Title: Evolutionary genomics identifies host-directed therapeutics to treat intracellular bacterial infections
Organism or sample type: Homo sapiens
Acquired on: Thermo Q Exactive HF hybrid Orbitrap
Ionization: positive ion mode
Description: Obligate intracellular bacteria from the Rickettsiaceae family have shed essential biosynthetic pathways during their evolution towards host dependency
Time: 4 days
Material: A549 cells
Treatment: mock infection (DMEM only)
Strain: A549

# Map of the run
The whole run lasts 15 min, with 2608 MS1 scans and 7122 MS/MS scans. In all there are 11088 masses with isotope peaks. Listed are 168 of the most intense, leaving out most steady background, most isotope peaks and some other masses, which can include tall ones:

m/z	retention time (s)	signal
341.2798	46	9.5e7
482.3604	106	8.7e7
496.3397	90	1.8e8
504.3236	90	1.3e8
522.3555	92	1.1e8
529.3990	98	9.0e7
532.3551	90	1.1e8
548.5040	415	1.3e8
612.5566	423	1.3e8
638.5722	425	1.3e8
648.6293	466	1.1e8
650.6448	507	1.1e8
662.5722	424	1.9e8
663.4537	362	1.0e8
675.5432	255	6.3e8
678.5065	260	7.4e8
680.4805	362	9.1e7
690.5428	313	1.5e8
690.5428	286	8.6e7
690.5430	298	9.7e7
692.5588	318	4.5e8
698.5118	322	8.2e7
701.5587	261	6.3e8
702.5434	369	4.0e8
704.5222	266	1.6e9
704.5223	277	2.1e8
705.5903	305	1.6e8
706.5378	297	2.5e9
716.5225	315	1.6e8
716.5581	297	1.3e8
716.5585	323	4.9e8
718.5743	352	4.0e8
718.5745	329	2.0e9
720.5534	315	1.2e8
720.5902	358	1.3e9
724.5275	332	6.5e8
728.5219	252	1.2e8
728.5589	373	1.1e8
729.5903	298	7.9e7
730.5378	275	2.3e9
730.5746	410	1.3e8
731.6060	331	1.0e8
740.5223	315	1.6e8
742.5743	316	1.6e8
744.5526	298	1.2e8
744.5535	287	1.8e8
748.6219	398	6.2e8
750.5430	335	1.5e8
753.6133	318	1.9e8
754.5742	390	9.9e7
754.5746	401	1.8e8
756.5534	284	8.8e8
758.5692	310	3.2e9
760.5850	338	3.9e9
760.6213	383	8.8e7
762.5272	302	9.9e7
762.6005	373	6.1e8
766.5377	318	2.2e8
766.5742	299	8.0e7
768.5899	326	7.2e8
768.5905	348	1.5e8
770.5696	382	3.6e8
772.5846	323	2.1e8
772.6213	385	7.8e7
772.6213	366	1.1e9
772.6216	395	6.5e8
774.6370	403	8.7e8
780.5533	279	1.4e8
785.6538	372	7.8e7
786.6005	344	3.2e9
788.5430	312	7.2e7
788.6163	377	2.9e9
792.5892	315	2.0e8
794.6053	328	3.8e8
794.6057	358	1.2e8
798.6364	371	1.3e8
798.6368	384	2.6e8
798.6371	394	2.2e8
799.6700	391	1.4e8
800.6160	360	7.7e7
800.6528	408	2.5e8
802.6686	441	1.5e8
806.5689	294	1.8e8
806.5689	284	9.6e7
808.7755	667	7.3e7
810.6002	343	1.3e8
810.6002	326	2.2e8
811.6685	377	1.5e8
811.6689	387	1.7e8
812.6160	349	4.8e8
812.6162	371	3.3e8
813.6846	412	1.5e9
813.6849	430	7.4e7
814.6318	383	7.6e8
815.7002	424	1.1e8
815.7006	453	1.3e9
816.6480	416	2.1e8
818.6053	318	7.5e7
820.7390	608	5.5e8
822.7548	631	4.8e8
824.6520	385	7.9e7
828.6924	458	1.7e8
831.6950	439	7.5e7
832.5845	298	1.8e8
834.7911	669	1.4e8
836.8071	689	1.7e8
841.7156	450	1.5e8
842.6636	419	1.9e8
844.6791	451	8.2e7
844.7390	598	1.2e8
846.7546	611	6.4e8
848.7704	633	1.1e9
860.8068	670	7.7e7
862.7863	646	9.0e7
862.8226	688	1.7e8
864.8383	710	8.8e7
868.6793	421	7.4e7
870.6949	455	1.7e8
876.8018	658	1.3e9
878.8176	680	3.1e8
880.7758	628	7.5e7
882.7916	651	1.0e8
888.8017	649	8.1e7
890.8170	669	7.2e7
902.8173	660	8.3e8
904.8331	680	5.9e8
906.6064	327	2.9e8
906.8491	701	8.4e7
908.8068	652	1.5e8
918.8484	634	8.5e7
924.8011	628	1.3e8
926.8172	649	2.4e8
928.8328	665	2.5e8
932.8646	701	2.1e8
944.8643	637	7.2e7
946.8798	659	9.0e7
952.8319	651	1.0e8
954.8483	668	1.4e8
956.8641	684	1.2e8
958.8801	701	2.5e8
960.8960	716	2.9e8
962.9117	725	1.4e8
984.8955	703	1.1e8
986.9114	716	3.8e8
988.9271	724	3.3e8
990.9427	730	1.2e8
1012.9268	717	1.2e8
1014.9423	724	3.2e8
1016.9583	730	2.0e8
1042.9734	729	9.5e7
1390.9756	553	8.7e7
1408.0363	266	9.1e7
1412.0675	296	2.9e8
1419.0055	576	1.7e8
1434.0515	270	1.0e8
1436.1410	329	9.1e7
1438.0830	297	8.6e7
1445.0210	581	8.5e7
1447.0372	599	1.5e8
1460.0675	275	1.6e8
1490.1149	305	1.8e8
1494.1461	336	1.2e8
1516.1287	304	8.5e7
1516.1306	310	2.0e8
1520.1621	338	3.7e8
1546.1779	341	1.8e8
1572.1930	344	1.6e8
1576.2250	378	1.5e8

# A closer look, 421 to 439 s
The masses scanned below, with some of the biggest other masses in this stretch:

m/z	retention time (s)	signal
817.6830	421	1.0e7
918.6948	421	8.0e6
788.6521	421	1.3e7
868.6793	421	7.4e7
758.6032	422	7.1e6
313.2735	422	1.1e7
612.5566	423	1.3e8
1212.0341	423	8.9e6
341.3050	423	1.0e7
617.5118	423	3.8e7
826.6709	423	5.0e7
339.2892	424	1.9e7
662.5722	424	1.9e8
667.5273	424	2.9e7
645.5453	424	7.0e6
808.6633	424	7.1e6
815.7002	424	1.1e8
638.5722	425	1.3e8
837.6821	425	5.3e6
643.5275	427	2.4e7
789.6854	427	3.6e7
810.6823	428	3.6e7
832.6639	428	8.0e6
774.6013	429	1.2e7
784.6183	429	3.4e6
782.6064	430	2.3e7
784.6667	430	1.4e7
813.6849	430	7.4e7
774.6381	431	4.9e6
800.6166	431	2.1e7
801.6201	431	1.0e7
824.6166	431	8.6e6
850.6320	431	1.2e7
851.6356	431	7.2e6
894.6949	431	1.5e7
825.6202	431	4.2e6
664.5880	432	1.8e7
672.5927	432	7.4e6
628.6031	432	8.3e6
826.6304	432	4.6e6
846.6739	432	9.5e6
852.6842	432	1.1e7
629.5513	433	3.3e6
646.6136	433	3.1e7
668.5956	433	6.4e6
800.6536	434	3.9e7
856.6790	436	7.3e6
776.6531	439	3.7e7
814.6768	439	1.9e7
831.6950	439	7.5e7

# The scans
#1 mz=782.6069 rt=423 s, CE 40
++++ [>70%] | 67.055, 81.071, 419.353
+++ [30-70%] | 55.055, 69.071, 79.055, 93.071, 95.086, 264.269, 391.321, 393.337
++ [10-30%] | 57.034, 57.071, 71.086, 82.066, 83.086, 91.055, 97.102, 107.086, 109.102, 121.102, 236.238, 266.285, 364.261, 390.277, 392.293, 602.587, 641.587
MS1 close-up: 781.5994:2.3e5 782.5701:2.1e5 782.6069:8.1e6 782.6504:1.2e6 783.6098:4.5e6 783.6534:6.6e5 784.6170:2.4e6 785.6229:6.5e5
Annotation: Composition C45H85NO7P+; not identified further. Likely class: Glycerophospholipids. A better scan would help confirm this.
Annotated peaks: 266.285 C18H36N+; 121.102 C9H13+; 109.102 C8H13+; 107.086 C8H11+; 97.102 C7H13+; 95.086 C7H11+; 93.071 C7H9+; 91.055 C7H7+; 83.086 C6H11+; 82.066 C5H8N+; 81.071 C6H9+; 79.055 C6H7+; 71.086 C5H11+; 69.071 C5H9+; 67.055 C5H7+; 57.071 C4H9+; 57.034 C3H5O+; 55.055 C4H7+

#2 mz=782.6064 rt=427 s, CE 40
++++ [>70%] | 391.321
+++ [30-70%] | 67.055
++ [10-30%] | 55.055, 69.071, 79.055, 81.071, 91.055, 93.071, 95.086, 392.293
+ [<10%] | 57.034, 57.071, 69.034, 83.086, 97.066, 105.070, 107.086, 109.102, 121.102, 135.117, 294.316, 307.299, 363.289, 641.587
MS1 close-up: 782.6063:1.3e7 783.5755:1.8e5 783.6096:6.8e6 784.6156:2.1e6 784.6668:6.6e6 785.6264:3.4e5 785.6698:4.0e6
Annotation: Composition C45H85NO7P+; not identified further. Likely class: Glycerophospholipids.
Annotated peaks: 135.117 C10H15+; 121.102 C9H13+; 109.102 C8H13+; 107.086 C8H11+; 105.070 C8H9+; 97.066 C6H9O+; 95.086 C7H11+; 93.071 C7H9+; 91.055 C7H7+; 83.086 C6H11+; 81.071 C6H9+; 79.055 C6H7+; 69.071 C5H9+; 69.034 C4H5O+; 67.055 C5H7+; 57.071 C4H9+; 57.034 C3H5O+; 55.055 C4H7+

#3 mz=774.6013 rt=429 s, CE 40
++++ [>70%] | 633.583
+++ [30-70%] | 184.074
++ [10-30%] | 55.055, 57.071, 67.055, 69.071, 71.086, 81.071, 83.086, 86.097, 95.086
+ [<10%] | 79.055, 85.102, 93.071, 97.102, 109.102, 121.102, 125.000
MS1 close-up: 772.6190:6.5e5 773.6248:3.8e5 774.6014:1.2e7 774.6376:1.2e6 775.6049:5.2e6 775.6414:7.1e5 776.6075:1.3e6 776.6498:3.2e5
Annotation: Composition C43H85NO8P+; not identified further.
Annotated peaks: 184.074 C5H15NO4P+; 125.000 C2H6O4P+; 121.102 C9H13+; 109.102 C8H13+; 97.102 C7H13+; 95.086 C7H11+; 93.071 C7H9+; 86.097 C5H12N+; 85.102 C6H13+; 83.086 C6H11+; 81.071 C6H9+; 79.055 C6H7+; 71.086 C5H11+; 69.071 C5H9+; 67.055 C5H7+; 57.071 C4H9+; 55.055 C4H7+

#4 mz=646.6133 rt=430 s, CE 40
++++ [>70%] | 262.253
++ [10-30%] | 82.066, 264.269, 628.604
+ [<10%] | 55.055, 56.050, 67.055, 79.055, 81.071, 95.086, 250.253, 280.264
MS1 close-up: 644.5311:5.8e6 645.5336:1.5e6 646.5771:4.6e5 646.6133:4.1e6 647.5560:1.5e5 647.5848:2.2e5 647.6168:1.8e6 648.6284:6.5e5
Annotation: Composition C42H80NO3+; not identified further.

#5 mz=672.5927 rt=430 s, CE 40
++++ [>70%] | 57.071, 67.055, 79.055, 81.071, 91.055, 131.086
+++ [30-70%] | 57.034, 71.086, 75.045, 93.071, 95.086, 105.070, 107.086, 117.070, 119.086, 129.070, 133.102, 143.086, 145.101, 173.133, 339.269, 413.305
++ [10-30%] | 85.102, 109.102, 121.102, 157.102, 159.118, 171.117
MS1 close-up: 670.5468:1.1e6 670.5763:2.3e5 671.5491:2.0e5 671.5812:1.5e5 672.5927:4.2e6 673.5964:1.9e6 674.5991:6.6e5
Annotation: Ion formula probably C43H78NO4+.
Annotated peaks: 173.133 C13H17+; 171.117 C13H15+; 159.118 C12H15+; 157.102 C12H13+; 145.101 C11H13+; 143.086 C11H11+; 133.102 C10H13+; 131.086 C10H11+; 129.070 C10H9+; 121.102 C9H13+; 119.086 C9H11+; 117.070 C9H9+; 109.102 C8H13+; 107.086 C8H11+; 105.070 C8H9+; 95.086 C7H11+; 93.071 C7H9+; 91.055 C7H7+; 85.102 C6H13+; 81.071 C6H9+; 79.055 C6H7+; 75.045 C3H7O2+; 71.086 C5H11+; 67.055 C5H7+; 57.071 C4H9+; 57.034 C3H5O+

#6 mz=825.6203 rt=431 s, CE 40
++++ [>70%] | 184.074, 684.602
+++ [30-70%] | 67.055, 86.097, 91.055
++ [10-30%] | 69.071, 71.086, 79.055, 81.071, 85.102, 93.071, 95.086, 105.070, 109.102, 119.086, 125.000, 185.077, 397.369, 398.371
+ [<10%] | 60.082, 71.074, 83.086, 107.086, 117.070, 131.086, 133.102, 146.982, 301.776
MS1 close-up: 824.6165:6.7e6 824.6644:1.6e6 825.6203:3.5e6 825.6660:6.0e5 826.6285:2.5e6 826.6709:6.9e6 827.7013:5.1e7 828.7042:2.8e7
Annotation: Composition C47H87NO8P+; not identified further. The selected precursor is its M+1 isotope peak.

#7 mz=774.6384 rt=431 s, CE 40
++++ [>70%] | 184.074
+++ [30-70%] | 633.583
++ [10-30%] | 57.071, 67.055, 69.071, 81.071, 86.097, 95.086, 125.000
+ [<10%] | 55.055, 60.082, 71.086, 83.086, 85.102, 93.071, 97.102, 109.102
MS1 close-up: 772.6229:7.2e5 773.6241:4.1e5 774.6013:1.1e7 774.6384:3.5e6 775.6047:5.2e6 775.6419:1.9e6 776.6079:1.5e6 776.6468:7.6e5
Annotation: Tentatively the lipid PC O-36:1 (C44H88NO7P, [M+H]+). A better scan would help confirm this. The spectrum may be mixed.
Annotated peaks: 184.074 C5H15NO4P+; 125.000 C2H6O4P+; 109.102 C8H13+; 97.102 C7H13+; 95.086 C7H11+; 93.071 C7H9+; 86.097 C5H12N+; 85.102 C6H13+; 83.086 C6H11+; 81.071 C6H9+; 71.086 C5H11+; 69.071 C5H9+; 67.055 C5H7+; 60.082 C3H10N+; 57.071 C4H9+; 55.055 C4H7+

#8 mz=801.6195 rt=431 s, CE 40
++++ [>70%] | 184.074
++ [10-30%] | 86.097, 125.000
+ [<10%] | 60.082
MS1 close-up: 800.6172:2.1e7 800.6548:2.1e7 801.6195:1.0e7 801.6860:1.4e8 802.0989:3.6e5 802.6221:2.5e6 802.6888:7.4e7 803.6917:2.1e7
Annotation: Ion formula probably C45H87NO8P+. The spectrum may be mixed.

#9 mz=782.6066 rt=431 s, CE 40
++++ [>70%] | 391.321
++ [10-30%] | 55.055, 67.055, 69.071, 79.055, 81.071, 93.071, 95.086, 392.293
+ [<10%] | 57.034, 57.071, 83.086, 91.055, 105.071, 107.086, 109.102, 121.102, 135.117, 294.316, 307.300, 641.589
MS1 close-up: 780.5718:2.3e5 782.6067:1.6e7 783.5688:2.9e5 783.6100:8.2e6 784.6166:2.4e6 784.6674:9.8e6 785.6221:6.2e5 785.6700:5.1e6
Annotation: Composition C45H85NO7P+; not identified further. Likely class: Glycerophospholipids.
Annotated peaks: 641.589 C43H77O3+; 307.300 C21H39O+; 135.117 C10H15+; 121.102 C9H13+; 109.102 C8H13+; 107.086 C8H11+; 105.071 C8H9+; 95.086 C7H11+; 93.071 C7H9+; 91.055 C7H7+; 83.086 C6H11+; 81.071 C6H9+; 79.055 C6H7+; 69.071 C5H9+; 67.055 C5H7+; 57.071 C4H9+; 57.034 C3H5O+; 55.055 C4H7+

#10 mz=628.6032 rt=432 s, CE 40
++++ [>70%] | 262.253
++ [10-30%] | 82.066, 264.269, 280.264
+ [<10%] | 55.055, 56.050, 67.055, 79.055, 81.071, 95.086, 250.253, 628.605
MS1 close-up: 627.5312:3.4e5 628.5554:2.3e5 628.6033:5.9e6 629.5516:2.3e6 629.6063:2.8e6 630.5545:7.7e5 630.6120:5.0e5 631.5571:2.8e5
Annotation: Comes out with scan 4, and the two masses fit one molecule, C42H79NO3, as [M+H]+ there and [M+H-H2O]+ here. That would make the ion C42H78NO2+.

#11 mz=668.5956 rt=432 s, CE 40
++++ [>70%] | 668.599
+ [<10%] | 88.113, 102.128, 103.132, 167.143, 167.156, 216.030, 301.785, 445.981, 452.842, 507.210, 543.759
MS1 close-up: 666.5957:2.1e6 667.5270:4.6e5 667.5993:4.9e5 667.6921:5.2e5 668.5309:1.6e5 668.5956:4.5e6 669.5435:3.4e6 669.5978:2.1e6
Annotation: Appears at about the same time as scan 4, and the two masses fit one molecule, C42H79NO3, as [M+H]+ there and [M+Na]+ here. So this ion is probably C42H79NNaO3+.

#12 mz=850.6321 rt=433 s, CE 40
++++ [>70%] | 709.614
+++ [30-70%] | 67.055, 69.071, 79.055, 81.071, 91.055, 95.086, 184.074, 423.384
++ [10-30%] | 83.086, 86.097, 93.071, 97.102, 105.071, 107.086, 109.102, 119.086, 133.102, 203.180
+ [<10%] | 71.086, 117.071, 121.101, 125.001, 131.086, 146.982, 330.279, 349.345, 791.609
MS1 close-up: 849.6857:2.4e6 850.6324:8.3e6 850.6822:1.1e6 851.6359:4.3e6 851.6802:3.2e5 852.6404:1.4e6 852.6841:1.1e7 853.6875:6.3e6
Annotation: Composition C49H89NO8P+; not identified further. Likely class: Glycerophospholipids.
Annotated peaks: 203.180 C15H23+; 184.074 C5H15NO4P+; 133.102 C10H13+; 131.086 C10H11+; 125.001 C2H6O4P+; 121.101 C9H13+; 119.086 C9H11+; 117.071 C9H9+; 109.102 C8H13+; 107.086 C8H11+; 105.071 C8H9+; 97.102 C7H13+; 95.086 C7H11+; 93.071 C7H9+; 91.055 C7H7+; 86.097 C5H12N+; 83.086 C6H11+; 81.071 C6H9+; 79.055 C6H7+; 71.086 C5H11+; 69.071 C5H9+; 67.055 C5H7+

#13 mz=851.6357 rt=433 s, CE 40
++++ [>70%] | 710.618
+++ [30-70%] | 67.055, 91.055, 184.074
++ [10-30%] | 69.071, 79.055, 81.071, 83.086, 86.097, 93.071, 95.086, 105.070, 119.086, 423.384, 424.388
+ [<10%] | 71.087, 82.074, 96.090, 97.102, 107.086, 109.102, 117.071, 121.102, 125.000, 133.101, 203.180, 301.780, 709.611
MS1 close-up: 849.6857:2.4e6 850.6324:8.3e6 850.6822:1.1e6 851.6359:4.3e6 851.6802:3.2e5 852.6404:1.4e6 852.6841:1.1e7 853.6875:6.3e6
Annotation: Composition C49H89NO8P+; not identified further. The selected precursor is its M+1 isotope peak.

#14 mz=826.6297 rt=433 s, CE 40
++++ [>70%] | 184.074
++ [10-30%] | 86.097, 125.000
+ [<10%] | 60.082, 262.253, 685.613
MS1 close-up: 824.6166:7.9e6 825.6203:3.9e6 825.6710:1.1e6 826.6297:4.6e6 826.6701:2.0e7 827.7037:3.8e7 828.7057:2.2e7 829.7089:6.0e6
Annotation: Ion formula probably C47H89NO8P+. The spectrum may be mixed.
Annotated peaks: 184.074 C5H15NO4P+; 125.000 C2H6O4P+; 86.097 C5H12N+; 60.082 C3H10N+

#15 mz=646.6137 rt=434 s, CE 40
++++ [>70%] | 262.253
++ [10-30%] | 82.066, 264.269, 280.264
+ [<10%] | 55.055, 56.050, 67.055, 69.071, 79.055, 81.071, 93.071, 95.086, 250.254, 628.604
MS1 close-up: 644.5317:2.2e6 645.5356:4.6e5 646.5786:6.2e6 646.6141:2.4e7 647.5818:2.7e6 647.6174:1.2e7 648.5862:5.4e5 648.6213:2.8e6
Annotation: Composition C42H80NO3+; not identified further.

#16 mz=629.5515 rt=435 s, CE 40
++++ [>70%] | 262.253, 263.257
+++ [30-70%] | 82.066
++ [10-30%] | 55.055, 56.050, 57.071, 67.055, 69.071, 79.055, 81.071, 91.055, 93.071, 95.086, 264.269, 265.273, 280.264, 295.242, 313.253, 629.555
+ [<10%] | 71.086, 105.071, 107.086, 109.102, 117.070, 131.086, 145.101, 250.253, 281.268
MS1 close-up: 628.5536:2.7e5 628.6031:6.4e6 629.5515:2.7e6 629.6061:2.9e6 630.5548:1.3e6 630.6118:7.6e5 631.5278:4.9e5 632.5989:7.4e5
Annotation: Low-mass fragments fit 131.086 C10H11+, 117.070 C9H9+, 109.102 C8H13+, 107.086 C8H11+, 105.071 C8H9+, 95.086 C7H11+, 93.071 C7H9+, 91.055 C7H7+, 82.066 C5H8N+, 81.071 C6H9+, 79.055 C6H7+, 71.086 C5H11+, 69.071 C5H9+, 67.055 C5H7+, 57.071 C4H9+. Formula: undetermined. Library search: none. The spectrum may be mixed.

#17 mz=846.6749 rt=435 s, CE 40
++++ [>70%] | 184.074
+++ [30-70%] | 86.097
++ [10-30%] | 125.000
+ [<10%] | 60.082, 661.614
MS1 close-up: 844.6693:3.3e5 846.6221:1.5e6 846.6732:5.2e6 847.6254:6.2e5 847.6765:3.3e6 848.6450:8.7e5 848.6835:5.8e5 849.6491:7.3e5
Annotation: Ion formula probably C49H94NNaO6P+. Another ion of the same compound would help confirm this.
Annotated peaks: 86.097 C5H12N+; 60.082 C3H10N+

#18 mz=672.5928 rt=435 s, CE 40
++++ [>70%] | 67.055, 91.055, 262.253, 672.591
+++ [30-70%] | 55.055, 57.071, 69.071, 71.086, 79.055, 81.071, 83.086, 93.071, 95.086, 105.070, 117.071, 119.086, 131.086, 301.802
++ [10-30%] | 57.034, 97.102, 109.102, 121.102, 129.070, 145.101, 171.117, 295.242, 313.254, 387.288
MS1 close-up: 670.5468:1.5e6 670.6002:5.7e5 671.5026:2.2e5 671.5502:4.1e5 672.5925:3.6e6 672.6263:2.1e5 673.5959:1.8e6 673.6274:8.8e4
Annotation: Low-mass fragments fit 145.101 C11H13+, 131.086 C10H11+, 129.070 C10H9+, 121.102 C9H13+, 119.086 C9H11+, 117.071 C9H9+, 109.102 C8H13+, 105.070 C8H9+, 97.102 C7H13+, 95.086 C7H11+, 93.071 C7H9+, 91.055 C7H7+, 83.086 C6H11+, 81.071 C6H9+, 79.055 C6H7+, 71.086 C5H11+, 69.071 C5H9+, 67.055 C5H7+. Possible markers: 91.055 (benzyl or tropylium). Formula: undetermined. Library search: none.

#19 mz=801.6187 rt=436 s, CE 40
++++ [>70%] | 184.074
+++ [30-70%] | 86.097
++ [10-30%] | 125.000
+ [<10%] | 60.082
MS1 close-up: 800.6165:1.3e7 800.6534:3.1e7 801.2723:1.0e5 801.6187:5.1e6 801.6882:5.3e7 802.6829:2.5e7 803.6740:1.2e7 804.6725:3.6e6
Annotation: Ion formula probably C45H87NO8P+. The spectrum may be mixed.

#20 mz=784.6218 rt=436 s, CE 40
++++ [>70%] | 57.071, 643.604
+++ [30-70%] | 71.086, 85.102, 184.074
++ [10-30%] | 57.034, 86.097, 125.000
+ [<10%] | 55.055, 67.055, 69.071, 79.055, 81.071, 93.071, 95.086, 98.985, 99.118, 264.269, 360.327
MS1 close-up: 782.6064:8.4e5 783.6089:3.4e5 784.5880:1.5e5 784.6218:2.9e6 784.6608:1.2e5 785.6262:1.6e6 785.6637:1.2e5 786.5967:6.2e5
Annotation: Composition C45H87NO7P+; not identified further.
Annotated peaks: 184.074 C5H15NO4P+; 125.000 C2H6O4P+; 99.118 C7H15+; 98.985 H4O4P+; 95.086 C7H11+; 93.071 C7H9+; 86.097 C5H12N+; 85.102 C6H13+; 81.071 C6H9+; 79.055 C6H7+; 71.086 C5H11+; 69.071 C5H9+; 67.055 C5H7+; 57.071 C4H9+; 57.034 C3H5O+; 55.055 C4H7+

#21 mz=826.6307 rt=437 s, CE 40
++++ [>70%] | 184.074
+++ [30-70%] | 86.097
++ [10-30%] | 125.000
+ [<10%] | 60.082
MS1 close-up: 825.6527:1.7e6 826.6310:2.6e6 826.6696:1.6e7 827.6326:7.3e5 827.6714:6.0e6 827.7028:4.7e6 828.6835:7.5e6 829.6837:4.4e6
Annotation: Ion formula probably C47H89NO8P+. The spectrum may be mixed.
Annotated peaks: 184.074 C5H15NO4P+; 125.000 C2H6O4P+; 86.097 C5H12N+; 60.082 C3H10N+

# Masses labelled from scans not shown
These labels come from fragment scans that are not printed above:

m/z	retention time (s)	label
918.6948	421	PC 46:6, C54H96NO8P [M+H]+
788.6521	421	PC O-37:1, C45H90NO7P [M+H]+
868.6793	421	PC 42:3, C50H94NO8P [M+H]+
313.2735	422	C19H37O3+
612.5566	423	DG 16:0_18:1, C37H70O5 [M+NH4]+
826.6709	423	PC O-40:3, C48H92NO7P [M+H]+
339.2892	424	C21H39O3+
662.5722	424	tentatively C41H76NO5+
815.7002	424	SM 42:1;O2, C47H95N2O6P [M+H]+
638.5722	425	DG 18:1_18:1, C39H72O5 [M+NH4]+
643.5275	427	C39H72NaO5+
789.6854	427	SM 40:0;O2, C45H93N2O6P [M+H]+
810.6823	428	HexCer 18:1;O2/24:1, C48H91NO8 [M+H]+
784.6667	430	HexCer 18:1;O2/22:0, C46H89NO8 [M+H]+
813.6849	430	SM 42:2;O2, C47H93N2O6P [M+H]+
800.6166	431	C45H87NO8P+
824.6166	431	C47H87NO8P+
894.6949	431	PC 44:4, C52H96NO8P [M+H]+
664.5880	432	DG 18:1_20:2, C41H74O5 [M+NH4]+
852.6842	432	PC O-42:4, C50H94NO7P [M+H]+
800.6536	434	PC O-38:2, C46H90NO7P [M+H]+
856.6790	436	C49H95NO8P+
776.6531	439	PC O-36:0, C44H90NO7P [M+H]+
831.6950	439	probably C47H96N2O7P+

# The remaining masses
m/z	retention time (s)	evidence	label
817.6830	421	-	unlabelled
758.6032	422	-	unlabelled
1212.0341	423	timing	probably [2M+Na]+ of the molecule that gives 612.5566 (DG 16:0_18:1)
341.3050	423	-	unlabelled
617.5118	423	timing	probably [M+Na]+ of the molecule that gives 612.5566 (DG 16:0_18:1)
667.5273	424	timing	probably [M+Na]+ of the molecule that gives 662.5722 (tentatively C41H72O5)
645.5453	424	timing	probably [M+H]+ of the molecule that gives 662.5722 (tentatively C41H72O5)
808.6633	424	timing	probably [M+H-H2O]+ of the molecule that gives 826.6709 (PC O-40:3)
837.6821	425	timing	probably [M+Na]+ of the molecule that gives 815.7002 (SM 42:1;O2)
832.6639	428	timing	probably [M+Na]+ of the molecule that gives 810.6823 (HexCer 18:1;O2/24:1)
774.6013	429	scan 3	C43H85NO8P+
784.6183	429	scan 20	C45H87NO7P+
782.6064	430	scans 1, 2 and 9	probably C45H85NO7P+
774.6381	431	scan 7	tentatively PC O-36:1, C44H88NO7P [M+H]+ (the spectrum may be mixed)
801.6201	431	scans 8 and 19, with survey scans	probably an isotope peak of 800.6166
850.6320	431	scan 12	C49H89NO8P+
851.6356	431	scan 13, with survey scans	probably an isotope peak of 850.6320
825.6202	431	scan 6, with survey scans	probably an isotope peak of 824.6166
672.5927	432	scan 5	tentatively C43H78NO4+
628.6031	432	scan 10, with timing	probably [M+H-H2O]+ of the molecule that gives 646.6136 (C42H79NO3)
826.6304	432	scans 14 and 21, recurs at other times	tentatively C47H89NO8P+ (the spectrum may be mixed) (perhaps background, or a peak's tail)
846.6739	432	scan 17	tentatively C49H94NNaO6P+
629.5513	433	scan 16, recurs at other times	unlabelled (perhaps background, or a peak's tail)
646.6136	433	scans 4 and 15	probably C42H80NO3+, which with 668.5956 and 628.6031 fits [M+H]+ of C42H79NO3
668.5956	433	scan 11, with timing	probably [M+Na]+ of the molecule that gives 646.6136 (C42H79NO3)
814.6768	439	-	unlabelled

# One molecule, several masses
- At 423 s, 3 masses probably come from one molecule, DG 16:0_18:1 (C37H70O5): 612.5566 [M+NH4]+, 617.5118 [M+Na]+ and 1212.0341 [2M+Na]+.
- At 423 s, 2 masses probably come from one molecule, PC O-40:3 (C48H92NO7P): 826.6709 [M+H]+ and 808.6633 [M+H-H2O]+.
- At 424 s, 3 masses probably come from one molecule, C41H72O5: 662.5722 [M+NH4]+, 645.5453 [M+H]+ and 667.5273 [M+Na]+.
- At 424 s, 2 masses probably come from one molecule, SM 42:1;O2 (C47H95N2O6P): 815.7002 [M+H]+ and 837.6821 [M+Na]+.
- At 428 s, 2 masses probably come from one molecule, HexCer 18:1;O2/24:1 (C48H91NO8): 810.6823 [M+H]+ and 832.6639 [M+Na]+.
- At 433 s, 3 masses probably come from one molecule, C42H79NO3: 646.6136 [M+H]+, 668.5956 [M+Na]+ and 628.6031 [M+H-H2O]+.